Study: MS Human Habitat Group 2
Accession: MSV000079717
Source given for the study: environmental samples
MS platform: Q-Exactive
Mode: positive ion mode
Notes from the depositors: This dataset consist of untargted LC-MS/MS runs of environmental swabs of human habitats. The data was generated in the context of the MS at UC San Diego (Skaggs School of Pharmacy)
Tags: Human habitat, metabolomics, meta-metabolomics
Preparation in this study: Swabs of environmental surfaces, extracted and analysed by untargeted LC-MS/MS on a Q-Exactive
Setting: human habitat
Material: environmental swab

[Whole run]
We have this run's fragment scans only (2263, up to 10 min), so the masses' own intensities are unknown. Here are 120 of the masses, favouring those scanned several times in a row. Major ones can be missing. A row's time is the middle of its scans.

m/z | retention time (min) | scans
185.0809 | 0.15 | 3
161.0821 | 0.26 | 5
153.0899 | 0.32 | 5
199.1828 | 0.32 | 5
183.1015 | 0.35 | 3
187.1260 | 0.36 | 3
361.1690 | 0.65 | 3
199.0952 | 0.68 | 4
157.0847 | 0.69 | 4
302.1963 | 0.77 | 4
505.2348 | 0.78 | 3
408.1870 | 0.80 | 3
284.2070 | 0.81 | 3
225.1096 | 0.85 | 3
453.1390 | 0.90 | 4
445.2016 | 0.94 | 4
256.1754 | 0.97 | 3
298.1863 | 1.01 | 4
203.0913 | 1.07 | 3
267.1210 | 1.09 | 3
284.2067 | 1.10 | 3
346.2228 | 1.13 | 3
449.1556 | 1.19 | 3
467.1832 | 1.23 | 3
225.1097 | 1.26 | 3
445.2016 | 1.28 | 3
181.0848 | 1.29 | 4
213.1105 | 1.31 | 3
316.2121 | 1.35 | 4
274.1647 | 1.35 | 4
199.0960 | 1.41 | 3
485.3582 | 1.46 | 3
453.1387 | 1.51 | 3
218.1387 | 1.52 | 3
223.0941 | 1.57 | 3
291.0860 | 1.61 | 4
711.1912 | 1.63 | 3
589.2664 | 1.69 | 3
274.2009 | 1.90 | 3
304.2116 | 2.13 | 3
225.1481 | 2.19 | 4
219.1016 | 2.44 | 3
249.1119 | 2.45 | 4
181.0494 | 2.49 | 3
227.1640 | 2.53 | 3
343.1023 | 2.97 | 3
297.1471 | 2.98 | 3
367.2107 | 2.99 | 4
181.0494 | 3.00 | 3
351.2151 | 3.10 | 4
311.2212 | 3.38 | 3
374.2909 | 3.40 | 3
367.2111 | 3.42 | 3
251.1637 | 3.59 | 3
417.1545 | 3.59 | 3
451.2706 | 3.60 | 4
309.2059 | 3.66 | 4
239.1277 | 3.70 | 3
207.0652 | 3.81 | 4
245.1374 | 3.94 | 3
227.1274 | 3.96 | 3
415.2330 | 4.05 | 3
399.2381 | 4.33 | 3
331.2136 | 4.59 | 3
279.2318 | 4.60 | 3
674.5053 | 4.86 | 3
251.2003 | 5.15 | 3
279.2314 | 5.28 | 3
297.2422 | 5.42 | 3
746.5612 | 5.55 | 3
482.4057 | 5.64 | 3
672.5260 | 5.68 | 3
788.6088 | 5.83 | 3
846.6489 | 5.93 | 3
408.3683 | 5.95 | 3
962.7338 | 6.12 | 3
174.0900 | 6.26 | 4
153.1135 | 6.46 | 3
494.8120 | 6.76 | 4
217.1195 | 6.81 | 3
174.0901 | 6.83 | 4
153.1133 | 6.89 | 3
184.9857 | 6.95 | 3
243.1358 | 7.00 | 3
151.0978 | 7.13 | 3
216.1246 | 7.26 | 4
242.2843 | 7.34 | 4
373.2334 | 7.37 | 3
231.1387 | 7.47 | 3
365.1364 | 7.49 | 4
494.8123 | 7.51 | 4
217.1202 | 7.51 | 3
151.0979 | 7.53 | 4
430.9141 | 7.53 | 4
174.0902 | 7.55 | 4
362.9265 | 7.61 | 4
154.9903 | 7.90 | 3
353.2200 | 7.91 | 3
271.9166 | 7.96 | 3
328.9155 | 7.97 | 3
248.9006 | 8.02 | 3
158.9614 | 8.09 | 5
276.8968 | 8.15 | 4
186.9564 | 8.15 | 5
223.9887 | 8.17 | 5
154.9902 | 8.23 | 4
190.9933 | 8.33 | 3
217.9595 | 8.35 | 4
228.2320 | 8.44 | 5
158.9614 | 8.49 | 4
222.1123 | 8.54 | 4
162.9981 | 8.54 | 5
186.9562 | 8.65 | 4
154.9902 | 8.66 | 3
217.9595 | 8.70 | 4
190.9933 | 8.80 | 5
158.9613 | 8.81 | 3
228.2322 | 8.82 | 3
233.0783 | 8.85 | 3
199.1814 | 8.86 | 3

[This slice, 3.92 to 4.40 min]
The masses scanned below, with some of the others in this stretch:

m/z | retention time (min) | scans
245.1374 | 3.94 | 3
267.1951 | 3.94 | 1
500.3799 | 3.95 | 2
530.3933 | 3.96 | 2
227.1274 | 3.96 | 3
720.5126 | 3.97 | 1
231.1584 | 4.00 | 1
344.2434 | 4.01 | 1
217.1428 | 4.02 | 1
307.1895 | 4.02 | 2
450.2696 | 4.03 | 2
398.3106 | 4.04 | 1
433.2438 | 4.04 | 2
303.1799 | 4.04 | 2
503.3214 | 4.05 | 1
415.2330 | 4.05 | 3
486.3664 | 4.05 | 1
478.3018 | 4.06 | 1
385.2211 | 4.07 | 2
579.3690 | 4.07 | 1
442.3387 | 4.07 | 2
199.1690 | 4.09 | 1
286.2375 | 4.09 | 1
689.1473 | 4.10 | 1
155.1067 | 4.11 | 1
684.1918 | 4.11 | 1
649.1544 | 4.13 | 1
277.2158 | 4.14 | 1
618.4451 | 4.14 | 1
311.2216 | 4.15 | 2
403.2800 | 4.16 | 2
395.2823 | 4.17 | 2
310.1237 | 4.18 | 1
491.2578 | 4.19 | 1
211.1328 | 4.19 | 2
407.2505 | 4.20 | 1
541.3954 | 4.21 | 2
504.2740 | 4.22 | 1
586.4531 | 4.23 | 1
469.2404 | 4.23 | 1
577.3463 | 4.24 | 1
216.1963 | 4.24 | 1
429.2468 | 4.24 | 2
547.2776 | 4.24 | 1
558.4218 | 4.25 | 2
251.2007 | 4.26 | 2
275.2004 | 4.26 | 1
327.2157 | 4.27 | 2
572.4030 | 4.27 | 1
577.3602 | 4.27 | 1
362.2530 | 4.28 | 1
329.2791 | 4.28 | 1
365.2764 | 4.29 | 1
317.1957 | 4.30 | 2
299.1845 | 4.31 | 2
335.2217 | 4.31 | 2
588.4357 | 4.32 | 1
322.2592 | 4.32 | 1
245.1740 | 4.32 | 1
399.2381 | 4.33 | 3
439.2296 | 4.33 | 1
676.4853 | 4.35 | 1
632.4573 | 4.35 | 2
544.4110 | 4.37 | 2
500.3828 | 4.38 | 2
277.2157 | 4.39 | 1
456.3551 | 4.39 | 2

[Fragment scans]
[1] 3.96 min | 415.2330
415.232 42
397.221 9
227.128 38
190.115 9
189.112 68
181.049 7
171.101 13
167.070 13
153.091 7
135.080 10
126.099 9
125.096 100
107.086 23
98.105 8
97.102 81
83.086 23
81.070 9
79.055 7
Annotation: Composition C21H35O8+; not identified further.
Peak formulas, by exact mass: m/z 415.232 C21H35O8+ (precursor); m/z 227.128 C12H19O4+; m/z 189.112 C9H17O4+; m/z 181.049 C9H9O4+; m/z 171.101 C9H15O3+; m/z 167.070 C9H11O3+; m/z 153.091 C9H13O2+; m/z 135.080 C9H11O+; m/z 125.096 C8H13O+; m/z 107.086 C8H11+; m/z 97.102 C7H13+; m/z 83.086 C6H11+; m/z 81.070 C6H9+; m/z 79.055 C6H7+

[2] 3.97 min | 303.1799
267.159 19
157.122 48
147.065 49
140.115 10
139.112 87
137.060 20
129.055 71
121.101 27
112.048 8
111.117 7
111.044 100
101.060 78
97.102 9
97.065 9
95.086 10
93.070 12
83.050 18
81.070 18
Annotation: Composition C15H27O6+; not identified further.
Peak formulas, by exact mass: m/z 267.159 C15H23O4+ (loss of 2 H2O); m/z 157.122 C9H17O2+; m/z 147.065 C6H11O4+; m/z 139.112 C9H15O+; m/z 137.060 C8H9O2+; m/z 129.055 C6H9O3+; m/z 121.101 C9H13+; m/z 111.117 C8H15+; m/z 111.044 C6H7O2+; m/z 101.060 C5H9O2+; m/z 97.102 C7H13+; m/z 97.065 C6H9O+; m/z 95.086 C7H11+; m/z 93.070 C7H9+; m/z 83.050 C5H7O+; m/z 81.070 C6H9+

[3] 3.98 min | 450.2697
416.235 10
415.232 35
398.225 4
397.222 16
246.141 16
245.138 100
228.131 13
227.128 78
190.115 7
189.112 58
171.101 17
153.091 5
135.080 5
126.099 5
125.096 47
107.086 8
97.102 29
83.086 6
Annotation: Ion formula probably C21H40NO9+.
Peak formulas, by exact mass: m/z 397.222 C21H33O7+ (loss of 2 H2O + NH3); m/z 245.138 C12H21O5+; m/z 227.128 C12H19O4+; m/z 189.112 C9H17O4+; m/z 171.101 C9H15O3+; m/z 153.091 C9H13O2+; m/z 135.080 C9H11O+; m/z 125.096 C8H13O+; m/z 107.086 C8H11+; m/z 97.102 C7H13+; m/z 83.086 C6H11+

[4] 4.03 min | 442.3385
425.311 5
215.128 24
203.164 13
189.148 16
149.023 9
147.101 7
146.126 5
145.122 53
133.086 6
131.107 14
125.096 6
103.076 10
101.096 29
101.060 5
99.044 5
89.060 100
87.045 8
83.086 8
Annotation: Likely formula C21H44O8 ([M+NH4]+, ion C21H48NO8+). Likely class: Organooxygen compounds.
Peak formulas, by exact mass: m/z 425.311 C21H45O8+ (loss of NH3); m/z 215.128 C11H19O4+; m/z 203.164 C11H23O3+; m/z 189.148 C10H21O3+; m/z 147.101 C7H15O3+; m/z 145.122 C8H17O2+; m/z 133.086 C6H13O3+; m/z 131.107 C7H15O2+; m/z 125.096 C8H13O+; m/z 103.076 C5H11O2+; m/z 101.096 C6H13O+; m/z 101.060 C5H9O2+; m/z 99.044 C5H7O2+; m/z 89.060 C4H9O2+; m/z 87.045 C4H7O2+; m/z 83.086 C6H11+
Chance of each structure for C21H44O8 [M+NH4]+: CCCCOCCOCCOCCOCCOCCOCCOCCOC(C)C 0.14; CCCCOCCOCCOCCOCCOCCOCCOCCOCCC (in silico) 0.08; something else 0.78

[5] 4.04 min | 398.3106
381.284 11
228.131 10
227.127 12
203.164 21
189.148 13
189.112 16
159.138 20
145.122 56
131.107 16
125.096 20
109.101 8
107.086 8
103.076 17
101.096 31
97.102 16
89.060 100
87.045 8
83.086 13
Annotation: Likely formula C19H40O7 ([M+NH4]+, ion C19H44NO7+).
Peak formulas, by exact mass: m/z 203.164 C11H23O3+; m/z 189.148 C10H21O3+; m/z 189.112 C9H17O4+; m/z 159.138 C9H19O2+; m/z 145.122 C8H17O2+; m/z 131.107 C7H15O2+; m/z 125.096 C8H13O+; m/z 109.101 C8H13+; m/z 107.086 C8H11+; m/z 103.076 C5H11O2+; m/z 101.096 C6H13O+; m/z 97.102 C7H13+; m/z 89.060 C4H9O2+; m/z 87.045 C4H7O2+; m/z 83.086 C6H11+

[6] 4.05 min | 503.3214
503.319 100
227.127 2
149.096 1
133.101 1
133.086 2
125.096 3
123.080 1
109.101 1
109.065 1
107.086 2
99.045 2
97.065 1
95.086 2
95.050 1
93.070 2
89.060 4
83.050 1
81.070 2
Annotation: Ranked ion formulas (unconfirmed): C26H47O9+, score 0.88. Top candidate: [M+H]+ of C26H46O9. Assuming C26H47O9+: fragments: 227.127 C12H19O4+, 149.096 C10H13O+, 133.101 C10H13+, 133.086 C6H13O3+, 125.096 C8H13O+, 123.080 C8H11O+, 109.101 C8H13+, 109.065 C7H9O+, 107.086 C8H11+, 99.045 C5H7O2+, 97.065 C6H9O+, 95.086 C7H11+, 95.050 C6H7O+, 93.070 C7H9+, 89.060 C4H9O2+, 83.050 C5H7O+, 81.070 C6H9+.

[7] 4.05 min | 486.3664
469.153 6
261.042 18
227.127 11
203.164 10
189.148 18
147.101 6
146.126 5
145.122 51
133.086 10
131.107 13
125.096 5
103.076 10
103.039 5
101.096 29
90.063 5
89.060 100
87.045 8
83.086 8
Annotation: Fragments with one fitting formula: 147.101 C7H15O3+, 145.122 C8H17O2+, 133.086 C6H13O3+, 131.107 C7H15O2+, 103.076 C5H11O2+, 101.096 C6H13O+, 89.060 C4H9O2+, 87.045 C4H7O2+, 83.086 C6H11+. Often a marker: 89.060 (polyethylene glycol unit); isomers are possible.

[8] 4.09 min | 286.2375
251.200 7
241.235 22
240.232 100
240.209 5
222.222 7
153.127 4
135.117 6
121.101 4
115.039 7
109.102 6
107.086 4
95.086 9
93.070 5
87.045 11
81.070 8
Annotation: Composition C16H32NO3+; not identified further.
Peak formulas, by exact mass: m/z 251.200 C16H27O2+ (loss of H2O + NH3); m/z 240.232 C15H30NO+ (loss of CH2O2); m/z 222.222 C15H28N+ (loss of CH2O2 + H2O); m/z 153.127 C10H17O+; m/z 135.117 C10H15+; m/z 121.101 C9H13+; m/z 115.039 C5H7O3+; m/z 109.102 C8H13+; m/z 107.086 C8H11+; m/z 95.086 C7H11+; m/z 93.070 C7H9+; m/z 87.045 C4H7O2+; m/z 81.070 C6H9+

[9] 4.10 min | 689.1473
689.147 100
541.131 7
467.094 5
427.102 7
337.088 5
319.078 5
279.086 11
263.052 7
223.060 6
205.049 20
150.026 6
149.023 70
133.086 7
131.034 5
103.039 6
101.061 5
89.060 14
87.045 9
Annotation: Likely formula C33H30O15 ([M+Na]+, ion C33H30NaO15+). This ion alone may not settle the call.
Peak formulas, by exact mass: m/z 689.147 C33H30NaO15+ (precursor); m/z 541.131 C25H26NaO12+; m/z 279.086 C14H15O6+; m/z 263.052 C11H12NaO6+; m/z 223.060 C11H11O5+; m/z 205.049 C11H9O4+; m/z 149.023 C8H5O3+; m/z 133.086 C6H13O3+; m/z 131.034 C5H7O4+; m/z 103.039 C4H7O3+; m/z 89.060 C4H9O2+; m/z 87.045 C4H7O2+

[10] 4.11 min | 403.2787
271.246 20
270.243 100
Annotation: Ion formula probably C20H39N2O6+.
Peak formulas, by exact mass: m/z 270.243 C16H32NO2+
Chance of each structure for C20H38N2O6 [M+H]+: CCCCCCCCCCCC(=O)N(CCO)CCN(CC(=O)O)CC(=O)O 0.43; something else 0.57

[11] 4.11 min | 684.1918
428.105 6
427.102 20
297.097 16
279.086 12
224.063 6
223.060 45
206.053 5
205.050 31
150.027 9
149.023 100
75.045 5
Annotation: Appears at about the same time as scan 9, and together they fit one molecule, C33H30O15, as [M+Na]+ there and [M+NH4]+ here. That would make the ion C33H34NO15+.
Peak formulas, by exact mass: m/z 427.102 C22H19O9+; m/z 297.097 C14H17O7+; m/z 279.086 C14H15O6+; m/z 223.060 C11H11O5+; m/z 205.050 C11H9O4+; m/z 149.023 C8H5O3+; m/z 75.045 C3H7O2+
Chance of each structure for C33H30O15 [M+NH4]+: O=C(O)c1ccccc1C(=O)OCC(O)COC(=O)c1ccccc1C(=O)OCC(O)COC(=O)c1ccccc1C(=O)OCC1CO1 (in silico) 0.15; something else 0.85

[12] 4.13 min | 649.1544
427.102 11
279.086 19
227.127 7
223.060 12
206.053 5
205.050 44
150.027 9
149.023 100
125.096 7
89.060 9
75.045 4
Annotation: Appears at about the same time as scan 9, and together they fit one molecule, C33H30O15, as [M+Na]+ there and [M+H-H2O]+ here. From this scan alone: Fragments with one fitting formula: 125.096 C8H13O+, 89.060 C4H9O2+.

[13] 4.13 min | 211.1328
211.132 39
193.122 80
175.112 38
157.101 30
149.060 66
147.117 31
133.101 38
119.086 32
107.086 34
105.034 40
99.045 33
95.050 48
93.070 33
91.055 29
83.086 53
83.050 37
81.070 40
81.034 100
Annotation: Likely formula C12H18O3 ([M+H]+, ion C12H19O3+).
Peak formulas, by exact mass: m/z 211.132 C12H19O3+ (precursor); m/z 193.122 C12H17O2+ (loss of H2O); m/z 175.112 C12H15O+ (loss of 2 H2O); m/z 157.101 C12H13+ (loss of 3 H2O); m/z 149.060 C9H9O2+; m/z 147.117 C11H15+ (loss of CH2O2 + H2O); m/z 133.101 C10H13+ (loss of C2H6O3); m/z 119.086 C9H11+ (loss of C3H8O3); m/z 107.086 C8H11+; m/z 105.034 C7H5O+; m/z 99.045 C5H7O2+; m/z 95.050 C6H7O+; m/z 93.070 C7H9+; m/z 91.055 C7H7+; m/z 83.086 C6H11+; m/z 83.050 C5H7O+; m/z 81.070 C6H9+; m/z 81.034 C5H5O+

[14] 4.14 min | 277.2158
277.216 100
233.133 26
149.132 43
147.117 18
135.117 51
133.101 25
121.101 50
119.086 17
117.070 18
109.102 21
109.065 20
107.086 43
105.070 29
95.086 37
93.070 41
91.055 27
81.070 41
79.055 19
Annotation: Composition C18H29O2+; not identified further.
Peak formulas, by exact mass: m/z 277.216 C18H29O2+ (precursor); m/z 149.132 C11H17+; m/z 147.117 C11H15+; m/z 135.117 C10H15+; m/z 133.101 C10H13+; m/z 121.101 C9H13+; m/z 119.086 C9H11+; m/z 117.070 C9H9+; m/z 109.102 C8H13+; m/z 109.065 C7H9O+; m/z 107.086 C8H11+; m/z 105.070 C8H9+; m/z 95.086 C7H11+; m/z 93.070 C7H9+; m/z 91.055 C7H7+; m/z 81.070 C6H9+; m/z 79.055 C6H7+

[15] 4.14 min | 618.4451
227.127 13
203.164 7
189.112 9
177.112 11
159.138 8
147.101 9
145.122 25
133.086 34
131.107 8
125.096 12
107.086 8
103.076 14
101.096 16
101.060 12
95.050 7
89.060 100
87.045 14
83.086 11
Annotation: Likely formula C29H60O12 ([M+NH4]+, ion C29H64NO12+).
Peak formulas, by exact mass: m/z 203.164 C11H23O3+; m/z 189.112 C9H17O4+; m/z 177.112 C8H17O4+; m/z 159.138 C9H19O2+; m/z 147.101 C7H15O3+; m/z 145.122 C8H17O2+; m/z 133.086 C6H13O3+; m/z 131.107 C7H15O2+; m/z 125.096 C8H13O+; m/z 107.086 C8H11+; m/z 103.076 C5H11O2+; m/z 101.096 C6H13O+; m/z 101.060 C5H9O2+; m/z 95.050 C6H7O+; m/z 89.060 C4H9O2+; m/z 87.045 C4H7O2+; m/z 83.086 C6H11+
Chance of each structure for C29H60O12 [M+NH4]+: CCCCOCCOCCOCCOCCOCCOCCOCCOCCOCCOCCOCCOC(C)C 0.31; CCCCOCCOCCOCCOCCOCCOCCOCCOCCOCCOCCOCCOCCC (in silico) 0.04; something else 0.65

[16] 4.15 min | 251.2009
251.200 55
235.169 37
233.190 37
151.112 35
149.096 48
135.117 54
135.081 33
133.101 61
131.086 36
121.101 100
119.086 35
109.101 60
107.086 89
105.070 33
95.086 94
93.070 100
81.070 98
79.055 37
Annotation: Composition C16H27O2+; not identified further.
Peak formulas, by exact mass: m/z 251.200 C16H27O2+ (precursor); m/z 235.169 C15H23O2+ (loss of CH4); m/z 233.190 C16H25O+ (loss of H2O); m/z 151.112 C10H15O+; m/z 149.096 C10H13O+; m/z 135.117 C10H15+; m/z 135.081 C9H11O+; m/z 133.101 C10H13+; m/z 131.086 C10H11+; m/z 121.101 C9H13+; m/z 119.086 C9H11+; m/z 109.101 C8H13+; m/z 107.086 C8H11+; m/z 105.070 C8H9+; m/z 95.086 C7H11+; m/z 93.070 C7H9+; m/z 81.070 C6H9+; m/z 79.055 C6H7+

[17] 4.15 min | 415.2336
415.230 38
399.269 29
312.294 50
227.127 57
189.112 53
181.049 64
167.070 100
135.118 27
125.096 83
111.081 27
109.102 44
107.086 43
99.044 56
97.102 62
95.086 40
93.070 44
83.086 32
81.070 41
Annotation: Composition C21H35O8+; not identified further. May be an in-source fragment.
Peak formulas, by exact mass: m/z 415.230 C21H35O8+ (precursor); m/z 227.127 C12H19O4+; m/z 189.112 C9H17O4+; m/z 181.049 C9H9O4+; m/z 167.070 C9H11O3+; m/z 125.096 C8H13O+; m/z 111.081 C7H11O+; m/z 109.102 C8H13+; m/z 107.086 C8H11+; m/z 99.044 C5H7O2+; m/z 97.102 C7H13+; m/z 95.086 C7H11+; m/z 93.070 C7H9+; m/z 83.086 C6H11+; m/z 81.070 C6H9+

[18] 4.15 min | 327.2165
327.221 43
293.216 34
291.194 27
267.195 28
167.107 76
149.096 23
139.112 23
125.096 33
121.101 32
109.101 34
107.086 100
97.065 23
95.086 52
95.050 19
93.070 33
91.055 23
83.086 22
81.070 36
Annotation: Likely formula C18H30O5 ([M+H]+, ion C18H31O5+).
Peak formulas, by exact mass: m/z 327.221 C18H31O5+ (precursor); m/z 167.107 C10H15O2+; m/z 149.096 C10H13O+; m/z 139.112 C9H15O+; m/z 125.096 C8H13O+; m/z 121.101 C9H13+; m/z 109.101 C8H13+; m/z 107.086 C8H11+; m/z 97.065 C6H9O+; m/z 95.086 C7H11+; m/z 95.050 C6H7O+; m/z 93.070 C7H9+; m/z 91.055 C7H7+; m/z 83.086 C6H11+; m/z 81.070 C6H9+

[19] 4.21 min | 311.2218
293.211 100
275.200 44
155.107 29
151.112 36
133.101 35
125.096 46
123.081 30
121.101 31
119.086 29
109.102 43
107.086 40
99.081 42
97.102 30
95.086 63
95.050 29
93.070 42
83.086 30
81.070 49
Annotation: Composition C18H31O4+; not identified further.
Peak formulas, by exact mass: m/z 275.200 C18H27O2+ (loss of 2 H2O); m/z 155.107 C9H15O2+; m/z 151.112 C10H15O+; m/z 133.101 C10H13+; m/z 125.096 C8H13O+; m/z 123.081 C8H11O+; m/z 121.101 C9H13+; m/z 119.086 C9H11+; m/z 109.102 C8H13+; m/z 107.086 C8H11+; m/z 99.081 C6H11O+; m/z 97.102 C7H13+; m/z 95.086 C7H11+; m/z 95.050 C6H7O+; m/z 93.070 C7H9+; m/z 83.086 C6H11+; m/z 81.070 C6H9+

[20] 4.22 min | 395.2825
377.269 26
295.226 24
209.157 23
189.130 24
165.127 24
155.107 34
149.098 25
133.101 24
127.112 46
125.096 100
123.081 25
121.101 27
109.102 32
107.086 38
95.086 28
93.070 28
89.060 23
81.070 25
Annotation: Fragments with one fitting formula: 165.127 C11H17O+, 155.107 C9H15O2+, 133.101 C10H13+, 127.112 C8H15O+, 125.096 C8H13O+, 123.081 C8H11O+, 121.101 C9H13+, 109.102 C8H13+, 107.086 C8H11+, 95.086 C7H11+, 93.070 C7H9+, 89.060 C4H9O2+, 81.070 C6H9+. Often a marker: 89.060 (polyethylene glycol unit); isomers are possible. Ranked ion formulas (unconfirmed): C20H43O5S+, score 0.23.

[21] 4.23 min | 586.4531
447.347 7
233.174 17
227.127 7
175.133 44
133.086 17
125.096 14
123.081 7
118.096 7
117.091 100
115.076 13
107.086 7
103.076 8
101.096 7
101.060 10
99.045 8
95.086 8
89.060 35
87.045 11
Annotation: Ion formula probably C29H64NO10+. This spectrum alone may not be enough to confirm it.
Peak formulas, by exact mass: m/z 233.174 C12H25O4+; m/z 227.127 C12H19O4+; m/z 175.133 C9H19O3+; m/z 133.086 C6H13O3+; m/z 125.096 C8H13O+; m/z 123.081 C8H11O+; m/z 117.091 C6H13O2+; m/z 115.076 C6H11O2+; m/z 107.086 C8H11+; m/z 103.076 C5H11O2+; m/z 101.096 C6H13O+; m/z 101.060 C5H9O2+; m/z 99.045 C5H7O2+; m/z 95.086 C7H11+; m/z 89.060 C4H9O2+; m/z 87.045 C4H7O2+

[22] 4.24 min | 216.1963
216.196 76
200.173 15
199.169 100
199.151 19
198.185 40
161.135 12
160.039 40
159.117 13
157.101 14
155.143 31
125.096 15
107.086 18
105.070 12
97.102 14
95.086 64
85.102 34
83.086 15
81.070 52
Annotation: Likely formula C12H25NO2 ([M+H]+, ion C12H26NO2+).
Peak formulas, by exact mass: m/z 216.196 C12H26NO2+ (precursor); m/z 199.169 C12H23O2+ (loss of NH3); m/z 198.185 C12H24NO+ (loss of H2O); m/z 155.143 C10H19O+ (loss of C2H7NO); m/z 107.086 C8H11+; m/z 105.070 C8H9+; m/z 97.102 C7H13+; m/z 95.086 C7H11+; m/z 85.102 C6H13+; m/z 83.086 C6H11+; m/z 81.070 C6H9+
Chance of each structure for C12H25NO2 [M+H]+: NAE 10:0, CCCCCCCCCC(=O)NCCO 0.46; 2-aminoethyl decanoate, CCCCCCCCCC(=O)OCCN 0.06; something else 0.48

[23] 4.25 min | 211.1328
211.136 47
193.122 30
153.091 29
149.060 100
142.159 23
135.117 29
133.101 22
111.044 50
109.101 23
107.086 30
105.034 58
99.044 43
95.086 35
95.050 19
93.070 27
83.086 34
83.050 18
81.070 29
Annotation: Composition C12H19O3+; not identified further.
Peak formulas, by exact mass: m/z 211.136 C12H19O3+ (precursor); m/z 193.122 C12H17O2+ (loss of H2O); m/z 153.091 C9H13O2+ (loss of C3H6O); m/z 149.060 C9H9O2+; m/z 135.117 C10H15+ (loss of C2H4O3); m/z 133.101 C10H13+ (loss of C2H6O3); m/z 111.044 C6H7O2+; m/z 109.101 C8H13+; m/z 107.086 C8H11+; m/z 105.034 C7H5O+; m/z 99.044 C5H7O2+; m/z 95.086 C7H11+; m/z 95.050 C6H7O+; m/z 93.070 C7H9+; m/z 83.086 C6H11+; m/z 83.050 C5H7O+; m/z 81.070 C6H9+

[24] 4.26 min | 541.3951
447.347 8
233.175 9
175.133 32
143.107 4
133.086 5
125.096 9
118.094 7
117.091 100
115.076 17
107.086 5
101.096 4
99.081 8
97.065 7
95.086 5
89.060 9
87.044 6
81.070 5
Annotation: [M+H]+ of C27H56O10; a weak lead is PPG (9), CC(O)COC(C)COC(C)COC(C)COC(C)COC(C)COC(C)COC(C)COC(C)CO or something close to it.
Peak formulas, by exact mass: m/z 233.175 C12H25O4+; m/z 175.133 C9H19O3+; m/z 143.107 C8H15O2+; m/z 133.086 C6H13O3+; m/z 125.096 C8H13O+; m/z 117.091 C6H13O2+; m/z 115.076 C6H11O2+; m/z 107.086 C8H11+; m/z 101.096 C6H13O+; m/z 99.081 C6H11O+; m/z 97.065 C6H9O+; m/z 95.086 C7H11+; m/z 89.060 C4H9O2+; m/z 87.044 C4H7O2+; m/z 81.070 C6H9+
Chance of each structure for C27H56O10 [M+H]+: PPG (9), CC(O)COC(C)COC(C)COC(C)COC(C)COC(C)COC(C)COC(C)COC(C)CO 0.33; something else 0.67

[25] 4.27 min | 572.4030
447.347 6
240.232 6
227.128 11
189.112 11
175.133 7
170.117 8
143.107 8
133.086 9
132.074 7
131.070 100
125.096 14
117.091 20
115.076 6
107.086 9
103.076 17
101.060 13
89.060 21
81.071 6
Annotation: Fragments with one fitting formula: 143.107 C8H15O2+, 133.086 C6H13O3+, 131.070 C6H11O3+, 125.096 C8H13O+, 117.091 C6H13O2+, 115.076 C6H11O2+, 107.086 C8H11+, 103.076 C5H11O2+, 101.060 C5H9O2+, 89.060 C4H9O2+, 81.071 C6H9+. Often a marker: 89.060 (polyethylene glycol unit); isomers are possible.

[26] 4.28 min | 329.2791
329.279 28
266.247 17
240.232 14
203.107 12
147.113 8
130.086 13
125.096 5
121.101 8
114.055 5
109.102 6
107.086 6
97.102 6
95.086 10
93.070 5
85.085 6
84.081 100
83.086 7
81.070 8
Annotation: Likely formula C18H36N2O3 ([M+H]+, ion C18H37N2O3+). Likely class: Carboxylic acids and derivatives.
Peak formulas, by exact mass: m/z 329.279 C18H37N2O3+ (precursor); m/z 240.232 C15H30NO+ (loss of C3H7NO2); m/z 147.113 C6H15N2O2+; m/z 130.086 C6H12NO2+; m/z 125.096 C8H13O+; m/z 121.101 C9H13+; m/z 114.055 C5H8NO2+; m/z 109.102 C8H13+; m/z 107.086 C8H11+; m/z 97.102 C7H13+; m/z 95.086 C7H11+; m/z 93.070 C7H9+; m/z 84.081 C5H10N+; m/z 83.086 C6H11+; m/z 81.070 C6H9+
Chance of each structure for C18H36N2O3 [M+H]+: Lauroyl Lysine, CCCCCCCCCCCC(=O)NCCCCC(N)C(=O)O 0.26; Lys-C12:0, CCCCCCCCCCCC(=O)NC(CCCCN)C(=O)O 0.08; something else 0.66

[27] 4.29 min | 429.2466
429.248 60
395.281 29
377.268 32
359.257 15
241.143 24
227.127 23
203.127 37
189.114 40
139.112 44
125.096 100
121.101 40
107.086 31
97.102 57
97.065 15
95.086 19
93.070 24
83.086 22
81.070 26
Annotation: Composition C22H37O8+; not identified further. May be an in-source fragment.
Peak formulas, by exact mass: m/z 429.248 C22H37O8+ (precursor); m/z 227.127 C12H19O4+; m/z 203.127 C10H19O4+; m/z 139.112 C9H15O+; m/z 125.096 C8H13O+; m/z 121.101 C9H13+; m/z 107.086 C8H11+; m/z 97.102 C7H13+; m/z 97.065 C6H9O+; m/z 95.086 C7H11+; m/z 93.070 C7H9+; m/z 83.086 C6H11+; m/z 81.070 C6H9+

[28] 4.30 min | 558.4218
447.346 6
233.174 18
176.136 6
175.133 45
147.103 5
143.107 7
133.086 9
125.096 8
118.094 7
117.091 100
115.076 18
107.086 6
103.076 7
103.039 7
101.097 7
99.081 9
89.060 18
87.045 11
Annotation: Appears at about the same time as scan 24, and together they fit one molecule, C27H56O10, as [M+H]+ there and [M+NH4]+ here. [M+NH4]+ of C27H56O10; best candidate, uncertain: PPG (9), CC(O)COC(C)COC(C)COC(C)COC(C)COC(C)COC(C)COC(C)COC(C)CO. Likely class: Organooxygen compounds.
Peak formulas, by exact mass: m/z 233.174 C12H25O4+; m/z 175.133 C9H19O3+; m/z 143.107 C8H15O2+; m/z 133.086 C6H13O3+; m/z 125.096 C8H13O+; m/z 117.091 C6H13O2+; m/z 115.076 C6H11O2+; m/z 107.086 C8H11+; m/z 103.076 C5H11O2+; m/z 103.039 C4H7O3+; m/z 101.097 C6H13O+; m/z 99.081 C6H11O+; m/z 89.060 C4H9O2+; m/z 87.045 C4H7O2+
Chance of each structure for C27H56O10 [M+NH4]+: PPG (9), CC(O)COC(C)COC(C)COC(C)COC(C)COC(C)COC(C)COC(C)COC(C)CO 0.62; something else 0.38

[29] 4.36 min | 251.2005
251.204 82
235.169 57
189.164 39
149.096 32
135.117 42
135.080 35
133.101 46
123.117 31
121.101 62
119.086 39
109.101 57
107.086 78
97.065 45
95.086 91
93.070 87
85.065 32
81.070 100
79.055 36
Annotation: Level 3: C16H26O2 | [M+H]+ | Sclareolide or isomer | CC1(C)CCCC2(C)C1CCC1(C)OC(=O)CC12. Class: Organoheterocyclic compounds > Naphthofurans.
Peak formulas, by exact mass: m/z 189.164 C14H21+ (loss of C2H6O2); m/z 149.096 C10H13O+; m/z 135.117 C10H15+; m/z 133.101 C10H13+; m/z 123.117 C9H15+; m/z 121.101 C9H13+; m/z 119.086 C9H11+; m/z 109.101 C8H13+; m/z 107.086 C8H11+; m/z 97.065 C6H9O+; m/z 95.086 C7H11+; m/z 93.070 C7H9+; m/z 85.065 C5H9O+; m/z 81.070 C6H9+; m/z 79.055 C6H7+

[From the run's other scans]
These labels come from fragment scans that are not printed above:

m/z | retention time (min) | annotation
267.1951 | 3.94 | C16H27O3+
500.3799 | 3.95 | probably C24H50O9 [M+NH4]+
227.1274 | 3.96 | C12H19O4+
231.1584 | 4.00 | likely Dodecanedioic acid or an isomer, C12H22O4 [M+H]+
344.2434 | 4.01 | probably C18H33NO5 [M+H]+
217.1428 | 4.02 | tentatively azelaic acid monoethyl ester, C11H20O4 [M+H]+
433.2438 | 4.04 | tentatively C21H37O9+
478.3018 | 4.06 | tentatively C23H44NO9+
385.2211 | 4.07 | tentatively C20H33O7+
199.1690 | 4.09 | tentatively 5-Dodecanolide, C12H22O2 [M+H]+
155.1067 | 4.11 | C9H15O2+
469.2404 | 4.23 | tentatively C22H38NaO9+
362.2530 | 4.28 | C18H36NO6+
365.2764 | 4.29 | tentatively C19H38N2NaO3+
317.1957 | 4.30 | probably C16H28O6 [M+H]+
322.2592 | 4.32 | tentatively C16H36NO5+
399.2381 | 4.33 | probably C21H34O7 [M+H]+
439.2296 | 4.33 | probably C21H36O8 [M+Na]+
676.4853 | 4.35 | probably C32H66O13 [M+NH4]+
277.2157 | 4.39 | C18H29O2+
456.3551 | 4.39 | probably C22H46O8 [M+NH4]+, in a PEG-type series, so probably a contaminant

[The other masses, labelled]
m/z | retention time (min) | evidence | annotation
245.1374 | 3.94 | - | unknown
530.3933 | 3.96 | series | likely a PEG-type polymer or detergent, one of a series with steps of C2H4O
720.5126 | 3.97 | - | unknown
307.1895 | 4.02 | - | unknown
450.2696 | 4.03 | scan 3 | tentatively C21H40NO9+
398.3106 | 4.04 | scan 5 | probably C19H40O7 [M+NH4]+
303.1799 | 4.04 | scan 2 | C15H27O6+
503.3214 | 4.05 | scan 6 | unknown
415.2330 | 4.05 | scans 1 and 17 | C21H35O8+
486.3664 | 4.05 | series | likely a PEG-type polymer or detergent, one of a series with steps of C2H4O
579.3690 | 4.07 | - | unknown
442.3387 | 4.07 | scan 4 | probably C21H44O8 [M+NH4]+, in a PEG-type series, so probably a contaminant
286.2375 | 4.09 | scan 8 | C16H32NO3+
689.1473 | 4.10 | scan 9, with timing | probably [M+Na]+ of the molecule that gives 684.1918 (C33H30O15)
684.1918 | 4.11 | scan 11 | probably C33H30O15 [M+NH4]+
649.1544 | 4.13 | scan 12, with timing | probably [M+H-H2O]+ of the molecule that gives 684.1918 (C33H30O15)
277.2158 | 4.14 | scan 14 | C18H29O2+
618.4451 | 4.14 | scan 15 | probably C29H60O12 [M+NH4]+, in a PEG-type series, so probably a contaminant
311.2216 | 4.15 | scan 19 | C18H31O4+
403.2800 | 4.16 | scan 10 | tentatively C20H39N2O6+
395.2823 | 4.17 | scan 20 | unknown
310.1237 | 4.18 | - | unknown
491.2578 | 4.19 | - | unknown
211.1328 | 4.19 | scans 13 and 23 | probably C12H18O3 [M+H]+
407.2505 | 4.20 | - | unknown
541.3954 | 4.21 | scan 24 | tentatively PPG (9) or an isomer, C27H56O10 [M+H]+, usually a lab contaminant
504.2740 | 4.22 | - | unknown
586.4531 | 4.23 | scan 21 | tentatively C29H64NO10+
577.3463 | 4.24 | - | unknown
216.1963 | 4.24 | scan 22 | probably C12H25NO2 [M+H]+
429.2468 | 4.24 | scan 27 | C22H37O8+
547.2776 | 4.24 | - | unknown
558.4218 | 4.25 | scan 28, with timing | probably [M+NH4]+ of the molecule that gives 541.3954 (tentatively PPG (9) or an isomer), usually a lab contaminant
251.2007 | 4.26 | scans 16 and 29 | tentatively Sclareolide or an isomer, C16H26O2 [M+H]+
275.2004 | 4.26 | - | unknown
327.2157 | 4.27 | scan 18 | probably C18H30O5 [M+H]+
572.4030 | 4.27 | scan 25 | unknown
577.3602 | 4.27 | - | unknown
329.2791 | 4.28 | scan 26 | probably C18H36N2O3 [M+H]+
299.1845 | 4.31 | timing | probably [M+H-H2O]+ of the molecule that gives 317.1957 (C16H28O6)
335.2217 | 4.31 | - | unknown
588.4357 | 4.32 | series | likely a PEG-type polymer or detergent, one of a series with steps of C2H4O
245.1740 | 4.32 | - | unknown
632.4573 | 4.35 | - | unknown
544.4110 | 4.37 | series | likely a PEG-type polymer or detergent, one of a series with steps of C2H4O
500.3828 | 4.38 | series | likely a PEG-type polymer or detergent, one of a series with steps of C2H4O

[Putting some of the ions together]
- At 4.11 min, 3 masses probably come from one molecule, C33H30O15: 684.1918 [M+NH4]+, 689.1473 [M+Na]+ and 649.1544 [M+H-H2O]+.
- At 4.21 min, 2 masses probably come from one molecule, tentatively PPG (9) or an isomer (C27H56O10), usually a lab contaminant: 541.3954 [M+H]+ and 558.4218 [M+NH4]+.
- At 4.30 min, 2 masses probably come from one molecule, C16H28O6: 317.1957 [M+H]+ and 299.1845 [M+H-H2O]+.